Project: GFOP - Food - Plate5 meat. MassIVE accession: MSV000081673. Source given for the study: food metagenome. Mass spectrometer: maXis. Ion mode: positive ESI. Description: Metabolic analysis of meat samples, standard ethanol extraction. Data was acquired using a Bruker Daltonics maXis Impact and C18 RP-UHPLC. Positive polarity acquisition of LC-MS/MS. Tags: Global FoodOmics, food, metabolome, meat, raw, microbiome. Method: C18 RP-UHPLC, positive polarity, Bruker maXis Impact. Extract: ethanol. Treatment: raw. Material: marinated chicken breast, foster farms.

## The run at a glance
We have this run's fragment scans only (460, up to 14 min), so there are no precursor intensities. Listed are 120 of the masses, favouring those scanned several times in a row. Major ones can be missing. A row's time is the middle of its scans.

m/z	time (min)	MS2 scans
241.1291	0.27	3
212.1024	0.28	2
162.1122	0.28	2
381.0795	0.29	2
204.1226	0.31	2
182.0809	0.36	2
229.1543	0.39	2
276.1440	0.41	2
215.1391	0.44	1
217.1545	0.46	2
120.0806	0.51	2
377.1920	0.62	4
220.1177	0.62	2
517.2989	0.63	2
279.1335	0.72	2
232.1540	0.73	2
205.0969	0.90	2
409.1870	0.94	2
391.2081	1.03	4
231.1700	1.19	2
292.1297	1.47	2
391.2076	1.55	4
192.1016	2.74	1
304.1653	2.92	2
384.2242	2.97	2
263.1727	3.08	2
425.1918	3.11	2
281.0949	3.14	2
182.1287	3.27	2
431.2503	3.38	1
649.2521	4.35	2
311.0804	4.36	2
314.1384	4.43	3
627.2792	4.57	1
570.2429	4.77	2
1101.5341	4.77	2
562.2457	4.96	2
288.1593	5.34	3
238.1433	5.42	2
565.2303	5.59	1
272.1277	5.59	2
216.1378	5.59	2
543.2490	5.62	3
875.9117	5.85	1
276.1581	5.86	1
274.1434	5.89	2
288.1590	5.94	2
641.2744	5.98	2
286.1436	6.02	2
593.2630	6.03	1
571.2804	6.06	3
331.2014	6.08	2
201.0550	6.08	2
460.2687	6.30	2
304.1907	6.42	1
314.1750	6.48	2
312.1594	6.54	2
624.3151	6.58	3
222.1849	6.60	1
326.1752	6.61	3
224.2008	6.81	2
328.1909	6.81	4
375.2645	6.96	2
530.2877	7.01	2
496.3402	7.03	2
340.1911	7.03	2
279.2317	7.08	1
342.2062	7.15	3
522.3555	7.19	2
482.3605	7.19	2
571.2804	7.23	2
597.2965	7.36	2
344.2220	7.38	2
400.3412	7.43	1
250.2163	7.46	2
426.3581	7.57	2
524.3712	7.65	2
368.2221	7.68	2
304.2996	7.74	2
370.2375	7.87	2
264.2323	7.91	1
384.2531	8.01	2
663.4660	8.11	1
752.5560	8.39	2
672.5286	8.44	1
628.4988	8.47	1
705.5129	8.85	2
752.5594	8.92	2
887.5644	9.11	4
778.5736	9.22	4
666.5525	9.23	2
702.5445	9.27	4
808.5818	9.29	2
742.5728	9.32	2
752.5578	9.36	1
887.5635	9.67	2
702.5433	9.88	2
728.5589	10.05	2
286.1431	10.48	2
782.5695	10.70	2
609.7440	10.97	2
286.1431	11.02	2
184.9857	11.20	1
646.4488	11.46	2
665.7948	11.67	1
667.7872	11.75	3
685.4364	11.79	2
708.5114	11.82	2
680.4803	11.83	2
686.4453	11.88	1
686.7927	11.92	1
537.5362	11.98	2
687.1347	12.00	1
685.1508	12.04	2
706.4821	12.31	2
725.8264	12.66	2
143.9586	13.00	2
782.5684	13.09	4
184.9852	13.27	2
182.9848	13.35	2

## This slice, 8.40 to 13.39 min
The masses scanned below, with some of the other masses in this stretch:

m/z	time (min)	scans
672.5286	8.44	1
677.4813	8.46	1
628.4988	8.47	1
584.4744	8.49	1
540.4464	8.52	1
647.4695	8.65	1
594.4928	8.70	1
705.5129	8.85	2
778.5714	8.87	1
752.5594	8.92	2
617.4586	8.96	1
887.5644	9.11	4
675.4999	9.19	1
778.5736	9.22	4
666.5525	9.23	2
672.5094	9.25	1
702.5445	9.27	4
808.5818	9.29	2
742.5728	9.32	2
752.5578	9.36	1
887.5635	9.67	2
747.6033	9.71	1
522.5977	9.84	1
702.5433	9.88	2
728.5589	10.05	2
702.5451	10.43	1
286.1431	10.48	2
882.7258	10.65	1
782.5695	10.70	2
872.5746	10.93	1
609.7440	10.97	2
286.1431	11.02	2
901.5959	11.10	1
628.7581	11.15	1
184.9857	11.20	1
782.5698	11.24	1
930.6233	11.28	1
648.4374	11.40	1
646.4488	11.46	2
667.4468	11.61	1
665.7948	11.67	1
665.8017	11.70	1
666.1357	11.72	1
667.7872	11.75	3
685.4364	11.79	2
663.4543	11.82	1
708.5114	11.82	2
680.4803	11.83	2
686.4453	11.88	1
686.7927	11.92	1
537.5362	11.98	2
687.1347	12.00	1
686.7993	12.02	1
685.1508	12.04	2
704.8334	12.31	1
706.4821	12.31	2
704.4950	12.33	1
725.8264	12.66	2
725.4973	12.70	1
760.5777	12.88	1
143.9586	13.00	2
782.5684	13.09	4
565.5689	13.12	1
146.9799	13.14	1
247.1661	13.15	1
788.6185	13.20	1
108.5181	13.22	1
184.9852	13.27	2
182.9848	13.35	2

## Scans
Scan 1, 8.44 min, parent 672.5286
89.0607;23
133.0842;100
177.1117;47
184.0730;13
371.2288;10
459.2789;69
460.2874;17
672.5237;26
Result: Best ion formula, uncertain: C34H74NO11+.

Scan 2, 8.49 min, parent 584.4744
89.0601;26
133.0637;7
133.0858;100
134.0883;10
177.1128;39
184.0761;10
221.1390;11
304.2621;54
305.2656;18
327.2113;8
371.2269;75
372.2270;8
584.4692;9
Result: Best ion formula, uncertain: C30H66NO9+.
Peak formulas, by exact mass:
  584.4692 C30H66NO9+ precursor
  371.2269 C16H35O9+
  304.2621 C20H34NO+
  221.1390 C10H21O5+
  177.1128 C8H17O4+
  133.0858 C6H13O3+
  133.0637 C9H9O+
  89.0601 C4H9O2+

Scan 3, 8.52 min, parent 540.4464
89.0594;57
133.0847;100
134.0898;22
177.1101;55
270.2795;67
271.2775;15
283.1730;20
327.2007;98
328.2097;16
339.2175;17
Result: Ion formula C28H62NO8+; adduct and structure open. A better scan would help confirm this.

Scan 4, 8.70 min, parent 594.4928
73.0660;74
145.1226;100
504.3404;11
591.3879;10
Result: Best ion formula, uncertain: C32H68NO8+.
Peak formulas, by exact mass:
  145.1226 C8H17O2+

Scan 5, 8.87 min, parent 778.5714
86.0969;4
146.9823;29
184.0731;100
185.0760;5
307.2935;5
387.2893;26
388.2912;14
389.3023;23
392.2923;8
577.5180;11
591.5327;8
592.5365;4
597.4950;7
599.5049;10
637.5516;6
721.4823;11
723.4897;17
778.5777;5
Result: Best ion formula, uncertain: C45H81NO7P+. Likely class: Glycerophospholipids.
Peak formulas, by exact mass:
  778.5777 C45H81NO7P+ precursor
  591.5327 C38H71O4+
  577.5180 C37H69O4+
  387.2893 C25H39O3+
  184.0731 C5H15NO4P+
  86.0969 C5H12N+

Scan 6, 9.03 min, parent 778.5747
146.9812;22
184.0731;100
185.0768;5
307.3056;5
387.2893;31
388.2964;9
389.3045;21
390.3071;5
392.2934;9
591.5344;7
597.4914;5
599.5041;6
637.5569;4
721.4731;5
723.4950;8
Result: Best ion formula, uncertain: C45H81NO7P+.
Peak formulas, by exact mass:
  637.5569 C43H73O3+
  599.5041 C39H67O4+
  591.5344 C38H71O4+
  389.3045 C25H41O3+
  388.2964 C21H43NO3P+
  387.2893 C25H39O3+
  184.0731 C5H15NO4P+

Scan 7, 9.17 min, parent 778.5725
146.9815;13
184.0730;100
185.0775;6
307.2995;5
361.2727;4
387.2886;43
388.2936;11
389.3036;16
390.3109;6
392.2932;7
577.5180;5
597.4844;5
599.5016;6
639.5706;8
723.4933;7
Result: Best ion formula, uncertain: C45H81NO7P+.
Peak formulas, by exact mass:
  639.5706 C43H75O3+
  599.5016 C39H67O4+
  577.5180 C37H69O4+
  390.3109 C21H45NO3P+
  389.3036 C25H41O3+
  387.2886 C25H39O3+
  361.2727 C23H37O3+
  307.2995 C21H39O+
  184.0730 C5H15NO4P+

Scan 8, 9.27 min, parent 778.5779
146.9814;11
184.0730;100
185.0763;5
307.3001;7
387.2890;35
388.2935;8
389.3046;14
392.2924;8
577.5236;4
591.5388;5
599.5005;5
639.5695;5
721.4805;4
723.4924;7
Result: Best ion formula, uncertain: C45H81NO7P+.
Peak formulas, by exact mass:
  639.5695 C43H75O3+
  599.5005 C39H67O4+
  389.3046 C25H41O3+
  387.2890 C25H39O3+
  307.3001 C21H39O+
  184.0730 C5H15NO4P+

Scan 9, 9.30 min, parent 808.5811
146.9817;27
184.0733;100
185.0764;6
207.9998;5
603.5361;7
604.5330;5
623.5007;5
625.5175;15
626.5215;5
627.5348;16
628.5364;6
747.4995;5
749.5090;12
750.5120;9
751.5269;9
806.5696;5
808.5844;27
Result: Mass differences fit C3H9N to 749.5090. No formula scored well. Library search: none. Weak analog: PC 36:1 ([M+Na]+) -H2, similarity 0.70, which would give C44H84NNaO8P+.

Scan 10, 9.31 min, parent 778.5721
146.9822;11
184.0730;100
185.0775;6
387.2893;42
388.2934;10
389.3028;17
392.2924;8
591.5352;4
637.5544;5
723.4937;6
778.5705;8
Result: Best ion formula, uncertain: C45H81NO7P+.
Peak formulas, by exact mass:
  778.5705 C45H81NO7P+ precursor
  637.5544 C43H73O3+
  591.5352 C38H71O4+
  389.3028 C25H41O3+
  387.2893 C25H39O3+
  184.0730 C5H15NO4P+

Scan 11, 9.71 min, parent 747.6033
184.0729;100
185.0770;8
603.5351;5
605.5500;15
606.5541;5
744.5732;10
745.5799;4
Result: Candidate ion formulas, none certain: C41H84N2O7P+, score 0.17. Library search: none.

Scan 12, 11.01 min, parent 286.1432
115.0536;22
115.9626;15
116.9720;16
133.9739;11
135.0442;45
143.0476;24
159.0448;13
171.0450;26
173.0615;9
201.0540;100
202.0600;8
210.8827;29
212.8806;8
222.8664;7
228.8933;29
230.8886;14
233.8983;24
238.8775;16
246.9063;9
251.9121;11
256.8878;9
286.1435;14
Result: Ion formula C17H20NO3+; adduct and structure open. A better scan would help confirm this.

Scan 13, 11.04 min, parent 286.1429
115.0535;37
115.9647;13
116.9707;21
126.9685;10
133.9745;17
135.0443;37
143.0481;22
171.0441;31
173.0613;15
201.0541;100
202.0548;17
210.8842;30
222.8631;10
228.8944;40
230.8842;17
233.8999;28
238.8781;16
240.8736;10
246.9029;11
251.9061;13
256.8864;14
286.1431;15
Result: Ion formula C17H20NO3+; adduct and structure open.

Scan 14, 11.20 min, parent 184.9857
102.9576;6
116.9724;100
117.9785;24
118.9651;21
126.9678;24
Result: Reads as inorganic or metal-containing ion.

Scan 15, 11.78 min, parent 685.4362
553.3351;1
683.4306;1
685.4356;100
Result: Ion formula C42H63NaO4P+; adduct and structure open. Another ion of the same compound would help confirm this.

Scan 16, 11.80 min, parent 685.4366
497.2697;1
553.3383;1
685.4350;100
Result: [M+Na]+ of C42H63O4P, probably Tris(2,4-di-tert-butylphenyl)phosphate, CC(C)(C)c1ccc(OP(=O)(Oc2ccc(C(C)(C)C)cc2C(C)(C)C)Oc2ccc(C(C)(C)C)cc2C(C)(C)C)c(C(C)(C)C)c1. Likely class: Organic phosphoric acids and derivatives. Another ion of the same compound would help confirm this.
Peak formulas, by exact mass:
  685.4350 C42H63NaO4P+ precursor
  553.3383 C32H51NaO4P+

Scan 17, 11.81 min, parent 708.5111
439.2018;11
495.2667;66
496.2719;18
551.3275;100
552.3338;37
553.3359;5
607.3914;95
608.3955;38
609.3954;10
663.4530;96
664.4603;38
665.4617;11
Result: Mass differences fit C2H7N to 663.4530. Candidate ion formulas, none certain: C44H71NO4P+, score 0.09. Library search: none.

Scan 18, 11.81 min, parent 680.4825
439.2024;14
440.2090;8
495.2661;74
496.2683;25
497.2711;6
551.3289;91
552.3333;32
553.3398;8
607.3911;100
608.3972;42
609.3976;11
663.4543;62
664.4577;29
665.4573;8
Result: Appears at about the same time as scan 16, and together they fit one molecule, C42H63O4P, as [M+Na]+ there and [M+NH4]+ here. [M+NH4]+ of C42H63O4P, probably Tris(2,4-di-tert-butylphenyl)phosphate, CC(C)(C)c1ccc(OP(=O)(Oc2ccc(C(C)(C)C)cc2C(C)(C)C)Oc2ccc(C(C)(C)C)cc2C(C)(C)C)c(C(C)(C)C)c1.
Peak formulas, by exact mass:
  663.4543 C42H64O4P+
  607.3911 C38H56O4P+
  551.3289 C34H48O4P+
  495.2661 C30H40O4P+
  439.2024 C26H32O4P+
Structure candidates for C42H63O4P [M+NH4]+, most likely first:
  Tris(2,4-di-tert-butylphenyl)phosphate, CC(C)(C)c1ccc(OP(=O)(Oc2ccc(C(C)(C)C)cc2C(C)(C)C)Oc2ccc(C(C)(C)C)cc2C(C)(C)C)c(C(C)(C)C)c1 (0.80)
  something else (0.20)

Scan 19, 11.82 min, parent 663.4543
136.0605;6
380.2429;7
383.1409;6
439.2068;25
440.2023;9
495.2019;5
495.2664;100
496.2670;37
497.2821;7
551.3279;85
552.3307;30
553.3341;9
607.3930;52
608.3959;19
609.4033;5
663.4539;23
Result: Appears at about the same time as scan 16, and together they fit one molecule, C42H63O4P, as [M+Na]+ there and [M+H]+ here. Putatively Tris(2,4-di-tert-butylphenyl)phosphate (C42H63O4P, [M+H]+): CC(C)(C)c1ccc(OP(=O)(Oc2ccc(C(C)(C)C)cc2C(C)(C)C)Oc2ccc(C(C)(C)C)cc2C(C)(C)C)c(C(C)(C)C)c1. Compound class: Organic acids and derivatives > Organic phosphoric acids and derivatives.
Peak formulas, by exact mass:
  663.4539 C42H64O4P+ precursor
  609.4033 C38H58O4P+
  607.3930 C38H56O4P+
  551.3279 C34H48O4P+
  495.2664 C30H40O4P+
  383.1409 C22H24O4P+

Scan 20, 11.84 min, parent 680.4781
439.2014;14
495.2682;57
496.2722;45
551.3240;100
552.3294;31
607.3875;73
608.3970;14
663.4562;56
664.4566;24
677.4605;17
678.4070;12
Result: Elutes with scan 16, and the two masses fit one molecule, C42H63O4P, as [M+Na]+ there and [M+NH4]+ here. So this ion is probably C42H67NO4P+.

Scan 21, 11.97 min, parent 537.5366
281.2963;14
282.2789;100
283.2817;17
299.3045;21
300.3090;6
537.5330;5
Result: [M+H]+ of C34H68N2O2; a weak lead is N-[2-(hexadecanoylamino)ethyl]hexadecanamide, CCCCCCCCCCCCCCCC(=O)NCCNC(=O)CCCCCCCCCCCCCCC or something close to it. Likely class: Fatty Acyls.
Peak formulas, by exact mass:
  537.5330 C34H69N2O2+ precursor
  299.3045 C18H39N2O+
  282.2789 C18H36NO+

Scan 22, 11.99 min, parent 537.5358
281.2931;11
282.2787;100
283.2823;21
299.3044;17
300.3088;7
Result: [M+H]+ of C34H68N2O2; a weak lead is N-[2-(hexadecanoylamino)ethyl]hexadecanamide, CCCCCCCCCCCCCCCC(=O)NCCNC(=O)CCCCCCCCCCCCCCC or something close to it. Likely class: Fatty Acyls. A better scan would help confirm this.
Peak formulas, by exact mass:
  299.3044 C18H39N2O+
  282.2787 C18H36NO+

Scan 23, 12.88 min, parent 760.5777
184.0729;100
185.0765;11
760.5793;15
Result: Tentatively the lipid PC 34:2 (C42H80NO8P, [M+H]+). The selected precursor is its M+2 isotope peak.

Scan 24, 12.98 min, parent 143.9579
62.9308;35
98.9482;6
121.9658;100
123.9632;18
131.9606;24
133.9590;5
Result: Reads as inorganic or metal-containing ion.

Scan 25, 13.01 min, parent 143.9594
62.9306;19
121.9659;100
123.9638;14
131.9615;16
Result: Reads as inorganic or metal-containing ion.

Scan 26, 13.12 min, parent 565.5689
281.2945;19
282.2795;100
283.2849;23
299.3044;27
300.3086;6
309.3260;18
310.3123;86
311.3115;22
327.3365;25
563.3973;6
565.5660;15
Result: [M+H]+ of C36H72N2O2; a weak lead is N-[2-(hexadecanoylamino)ethyl]octadecanamide, CCCCCCCCCCCCCCCCCC(=O)NCCNC(=O)CCCCCCCCCCCCCCC or something close to it. Likely class: Fatty Acyls.
Peak formulas, by exact mass:
  565.5660 C36H73N2O2+ precursor
  327.3365 C20H43N2O+
  309.3260 C20H41N2+
  299.3044 C18H39N2O+
  282.2795 C18H36NO+
  281.2945 C18H37N2+

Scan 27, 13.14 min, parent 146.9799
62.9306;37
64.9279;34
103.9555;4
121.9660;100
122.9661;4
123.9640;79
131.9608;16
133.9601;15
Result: Reads as inorganic or metal-containing ion.

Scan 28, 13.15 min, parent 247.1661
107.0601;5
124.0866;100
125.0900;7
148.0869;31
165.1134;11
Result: Best ion formula, uncertain: C12H19N6+.
Peak formulas, by exact mass:
  165.1134 C8H13N4+
  148.0869 C8H10N3+
  124.0866 C6H10N3+
  107.0601 C6H7N2+

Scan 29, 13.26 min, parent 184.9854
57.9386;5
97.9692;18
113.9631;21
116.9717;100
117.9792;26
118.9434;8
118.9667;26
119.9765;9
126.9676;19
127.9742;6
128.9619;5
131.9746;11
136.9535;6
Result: Reads as inorganic or metal-containing ion.

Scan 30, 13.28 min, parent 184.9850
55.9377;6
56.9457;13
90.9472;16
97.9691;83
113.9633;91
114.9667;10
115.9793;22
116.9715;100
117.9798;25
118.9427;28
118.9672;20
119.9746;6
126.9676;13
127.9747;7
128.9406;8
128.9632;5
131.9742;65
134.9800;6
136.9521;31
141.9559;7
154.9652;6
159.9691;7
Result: Reads as inorganic or metal-containing ion.

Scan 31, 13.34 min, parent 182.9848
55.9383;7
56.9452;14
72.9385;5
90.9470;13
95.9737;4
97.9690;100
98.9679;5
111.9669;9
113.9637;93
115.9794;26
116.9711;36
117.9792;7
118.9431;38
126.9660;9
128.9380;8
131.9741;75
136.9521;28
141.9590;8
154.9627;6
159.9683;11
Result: Reads as inorganic or metal-containing ion.

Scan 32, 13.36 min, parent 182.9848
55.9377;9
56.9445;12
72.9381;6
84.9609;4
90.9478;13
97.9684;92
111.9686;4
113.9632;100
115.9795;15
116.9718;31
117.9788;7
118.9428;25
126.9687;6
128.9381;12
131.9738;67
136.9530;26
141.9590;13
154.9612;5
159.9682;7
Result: Reads as inorganic or metal-containing ion.

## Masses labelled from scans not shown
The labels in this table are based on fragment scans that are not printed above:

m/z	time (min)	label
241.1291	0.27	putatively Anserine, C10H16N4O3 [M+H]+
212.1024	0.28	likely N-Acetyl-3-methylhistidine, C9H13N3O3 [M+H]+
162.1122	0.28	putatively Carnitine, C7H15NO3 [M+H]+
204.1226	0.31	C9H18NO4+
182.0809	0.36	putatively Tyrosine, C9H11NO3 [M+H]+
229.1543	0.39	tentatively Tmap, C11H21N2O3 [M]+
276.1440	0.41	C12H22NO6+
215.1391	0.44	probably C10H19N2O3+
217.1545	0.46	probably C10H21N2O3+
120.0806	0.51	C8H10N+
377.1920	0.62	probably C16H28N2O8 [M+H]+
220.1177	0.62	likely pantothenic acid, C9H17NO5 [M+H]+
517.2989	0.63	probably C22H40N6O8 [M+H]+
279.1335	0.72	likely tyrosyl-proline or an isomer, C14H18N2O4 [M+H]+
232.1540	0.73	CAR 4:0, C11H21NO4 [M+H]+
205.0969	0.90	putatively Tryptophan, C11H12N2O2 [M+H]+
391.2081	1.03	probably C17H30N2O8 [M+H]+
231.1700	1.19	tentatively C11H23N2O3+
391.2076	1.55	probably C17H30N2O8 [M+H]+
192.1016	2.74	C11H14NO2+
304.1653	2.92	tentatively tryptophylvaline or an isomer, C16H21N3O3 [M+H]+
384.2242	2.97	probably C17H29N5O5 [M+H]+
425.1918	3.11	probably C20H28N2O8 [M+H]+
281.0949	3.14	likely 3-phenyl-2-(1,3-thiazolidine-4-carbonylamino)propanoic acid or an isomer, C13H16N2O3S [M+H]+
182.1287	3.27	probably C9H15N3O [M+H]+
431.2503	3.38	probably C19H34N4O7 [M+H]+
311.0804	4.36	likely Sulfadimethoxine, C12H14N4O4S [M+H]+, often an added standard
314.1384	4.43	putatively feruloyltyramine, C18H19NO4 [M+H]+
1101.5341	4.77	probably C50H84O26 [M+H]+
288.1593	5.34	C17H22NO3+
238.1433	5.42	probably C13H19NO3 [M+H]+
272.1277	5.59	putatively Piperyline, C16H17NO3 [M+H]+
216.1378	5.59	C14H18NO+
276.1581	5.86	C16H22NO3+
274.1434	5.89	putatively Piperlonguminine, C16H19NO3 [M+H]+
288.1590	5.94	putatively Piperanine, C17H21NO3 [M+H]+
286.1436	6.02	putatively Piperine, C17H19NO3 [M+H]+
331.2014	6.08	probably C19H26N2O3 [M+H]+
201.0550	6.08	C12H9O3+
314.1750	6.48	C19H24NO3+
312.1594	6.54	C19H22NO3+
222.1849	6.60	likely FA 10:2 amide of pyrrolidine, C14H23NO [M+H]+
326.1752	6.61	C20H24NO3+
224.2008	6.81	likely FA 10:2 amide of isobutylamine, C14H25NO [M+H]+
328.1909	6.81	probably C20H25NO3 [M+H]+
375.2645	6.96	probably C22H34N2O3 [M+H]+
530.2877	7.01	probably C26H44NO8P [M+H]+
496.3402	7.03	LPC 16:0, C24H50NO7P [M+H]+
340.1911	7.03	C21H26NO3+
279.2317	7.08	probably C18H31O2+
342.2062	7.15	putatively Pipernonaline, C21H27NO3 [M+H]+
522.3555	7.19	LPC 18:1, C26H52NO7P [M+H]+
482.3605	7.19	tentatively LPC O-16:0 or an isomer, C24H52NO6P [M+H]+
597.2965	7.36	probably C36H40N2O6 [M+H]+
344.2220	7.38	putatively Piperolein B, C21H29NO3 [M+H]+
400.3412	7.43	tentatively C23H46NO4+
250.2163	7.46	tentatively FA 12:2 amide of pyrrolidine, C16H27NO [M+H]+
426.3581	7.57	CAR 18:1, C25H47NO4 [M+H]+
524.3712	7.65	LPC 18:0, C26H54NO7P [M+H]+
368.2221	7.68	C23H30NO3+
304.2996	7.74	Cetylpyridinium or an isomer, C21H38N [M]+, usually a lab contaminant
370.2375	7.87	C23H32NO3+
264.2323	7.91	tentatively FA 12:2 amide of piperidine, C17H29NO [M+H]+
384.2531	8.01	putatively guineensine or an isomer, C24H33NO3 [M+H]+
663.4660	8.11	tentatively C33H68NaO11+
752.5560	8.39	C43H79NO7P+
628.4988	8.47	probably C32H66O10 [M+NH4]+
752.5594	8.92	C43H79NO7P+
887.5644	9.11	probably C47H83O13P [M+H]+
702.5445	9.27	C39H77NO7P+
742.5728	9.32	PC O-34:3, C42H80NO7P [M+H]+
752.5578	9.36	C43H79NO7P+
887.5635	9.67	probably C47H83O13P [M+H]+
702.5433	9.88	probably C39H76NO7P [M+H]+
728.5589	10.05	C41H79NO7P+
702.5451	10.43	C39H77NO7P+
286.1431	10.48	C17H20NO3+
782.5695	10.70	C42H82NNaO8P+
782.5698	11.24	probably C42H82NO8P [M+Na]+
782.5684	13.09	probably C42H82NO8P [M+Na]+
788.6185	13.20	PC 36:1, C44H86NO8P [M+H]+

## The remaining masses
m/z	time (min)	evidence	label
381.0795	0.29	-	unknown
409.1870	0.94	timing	probably [2M+H]+ of the molecule that gives 205.0969 (putatively Tryptophan)
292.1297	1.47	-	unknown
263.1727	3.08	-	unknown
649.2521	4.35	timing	probably [2M+Na]+ of the molecule that gives 314.1384 (putatively feruloyltyramine)
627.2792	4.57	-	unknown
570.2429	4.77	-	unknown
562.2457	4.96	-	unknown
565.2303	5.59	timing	probably [2M+Na]+ of the molecule that gives 272.1277 (putatively Piperyline)
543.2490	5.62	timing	probably [2M+H]+ of the molecule that gives 272.1277 (putatively Piperyline)
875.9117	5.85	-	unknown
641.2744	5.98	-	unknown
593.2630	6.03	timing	probably [2M+Na]+ of the molecule that gives 286.1436 (putatively Piperine)
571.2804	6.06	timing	probably [2M+H]+ of the molecule that gives 286.1436 (putatively Piperine)
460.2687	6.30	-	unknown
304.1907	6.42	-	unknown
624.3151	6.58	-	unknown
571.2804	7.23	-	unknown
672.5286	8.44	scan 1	tentatively C34H74NO11+
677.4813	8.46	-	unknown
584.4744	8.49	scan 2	tentatively C30H66NO9+
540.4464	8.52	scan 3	probably C28H62NO8+
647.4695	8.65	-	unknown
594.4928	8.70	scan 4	tentatively C32H68NO8+
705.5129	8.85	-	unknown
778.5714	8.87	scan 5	tentatively C45H81NO7P+
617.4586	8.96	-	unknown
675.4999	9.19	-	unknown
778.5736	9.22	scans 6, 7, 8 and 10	tentatively C45H81NO7P+
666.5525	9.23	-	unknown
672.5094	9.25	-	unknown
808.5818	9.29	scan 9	unknown
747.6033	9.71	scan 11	unknown
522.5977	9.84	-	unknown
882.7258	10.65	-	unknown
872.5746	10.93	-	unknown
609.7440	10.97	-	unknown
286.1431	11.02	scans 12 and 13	probably C17H20NO3+
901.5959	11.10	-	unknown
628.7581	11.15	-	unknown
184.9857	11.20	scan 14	probably an inorganic or metal-containing ion
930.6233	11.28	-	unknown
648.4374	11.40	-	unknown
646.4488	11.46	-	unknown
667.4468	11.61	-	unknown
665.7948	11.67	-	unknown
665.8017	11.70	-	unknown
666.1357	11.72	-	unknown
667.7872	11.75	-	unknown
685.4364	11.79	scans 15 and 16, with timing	probably [M+Na]+ of the molecule that gives 663.4543 (putatively Tris(2,4-di-tert-butylphenyl)phosphate), usually a lab contaminant
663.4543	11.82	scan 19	putatively Tris(2,4-di-tert-butylphenyl)phosphate, C42H63O4P [M+H]+, usually a lab contaminant
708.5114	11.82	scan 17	unknown
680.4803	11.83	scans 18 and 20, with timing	probably [M+NH4]+ of the molecule that gives 663.4543 (putatively Tris(2,4-di-tert-butylphenyl)phosphate), usually a lab contaminant
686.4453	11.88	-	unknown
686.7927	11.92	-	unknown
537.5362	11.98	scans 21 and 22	tentatively N-[2-(hexadecanoylamino)ethyl]hexadecanamide or an isomer, C34H68N2O2 [M+H]+, usually a lab contaminant
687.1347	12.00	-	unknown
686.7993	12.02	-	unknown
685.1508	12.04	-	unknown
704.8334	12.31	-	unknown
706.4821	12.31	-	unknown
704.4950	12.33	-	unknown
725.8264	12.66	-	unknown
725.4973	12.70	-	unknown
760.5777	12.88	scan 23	perhaps an isotope peak of C42H81NO8P+
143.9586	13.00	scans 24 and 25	probably an inorganic or metal-containing ion
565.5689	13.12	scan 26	tentatively N-[2-(hexadecanoylamino)ethyl]octadecanamide or an isomer, C36H72N2O2 [M+H]+, usually a lab contaminant
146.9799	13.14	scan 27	probably an inorganic or metal-containing ion
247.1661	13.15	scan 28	tentatively C12H19N6+
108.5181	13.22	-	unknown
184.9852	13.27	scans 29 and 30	probably an inorganic or metal-containing ion
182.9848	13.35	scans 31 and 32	probably an inorganic or metal-containing ion

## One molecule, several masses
- At 0.90 min, 2 masses probably come from one molecule, putatively Tryptophan (C11H12N2O2): 205.0969 [M+H]+ and 409.1870 [2M+H]+.
- At 4.43 min, 2 masses probably come from one molecule, putatively feruloyltyramine (C18H19NO4): 314.1384 [M+H]+ and 649.2521 [2M+Na]+.
- At 5.59 min, 3 masses probably come from one molecule, putatively Piperyline (C16H17NO3): 272.1277 [M+H]+, 543.2490 [2M+H]+ and 565.2303 [2M+Na]+.
- At 6.02 min, 3 masses probably come from one molecule, putatively Piperine (C17H19NO3): 286.1436 [M+H]+, 571.2804 [2M+H]+ and 593.2630 [2M+Na]+.
- At 11.82 min, 3 masses probably come from one molecule, putatively Tris(2,4-di-tert-butylphenyl)phosphate (C42H63O4P), usually a lab contaminant: 663.4543 [M+H]+, 685.4364 [M+Na]+ and 680.4803 [M+NH4]+.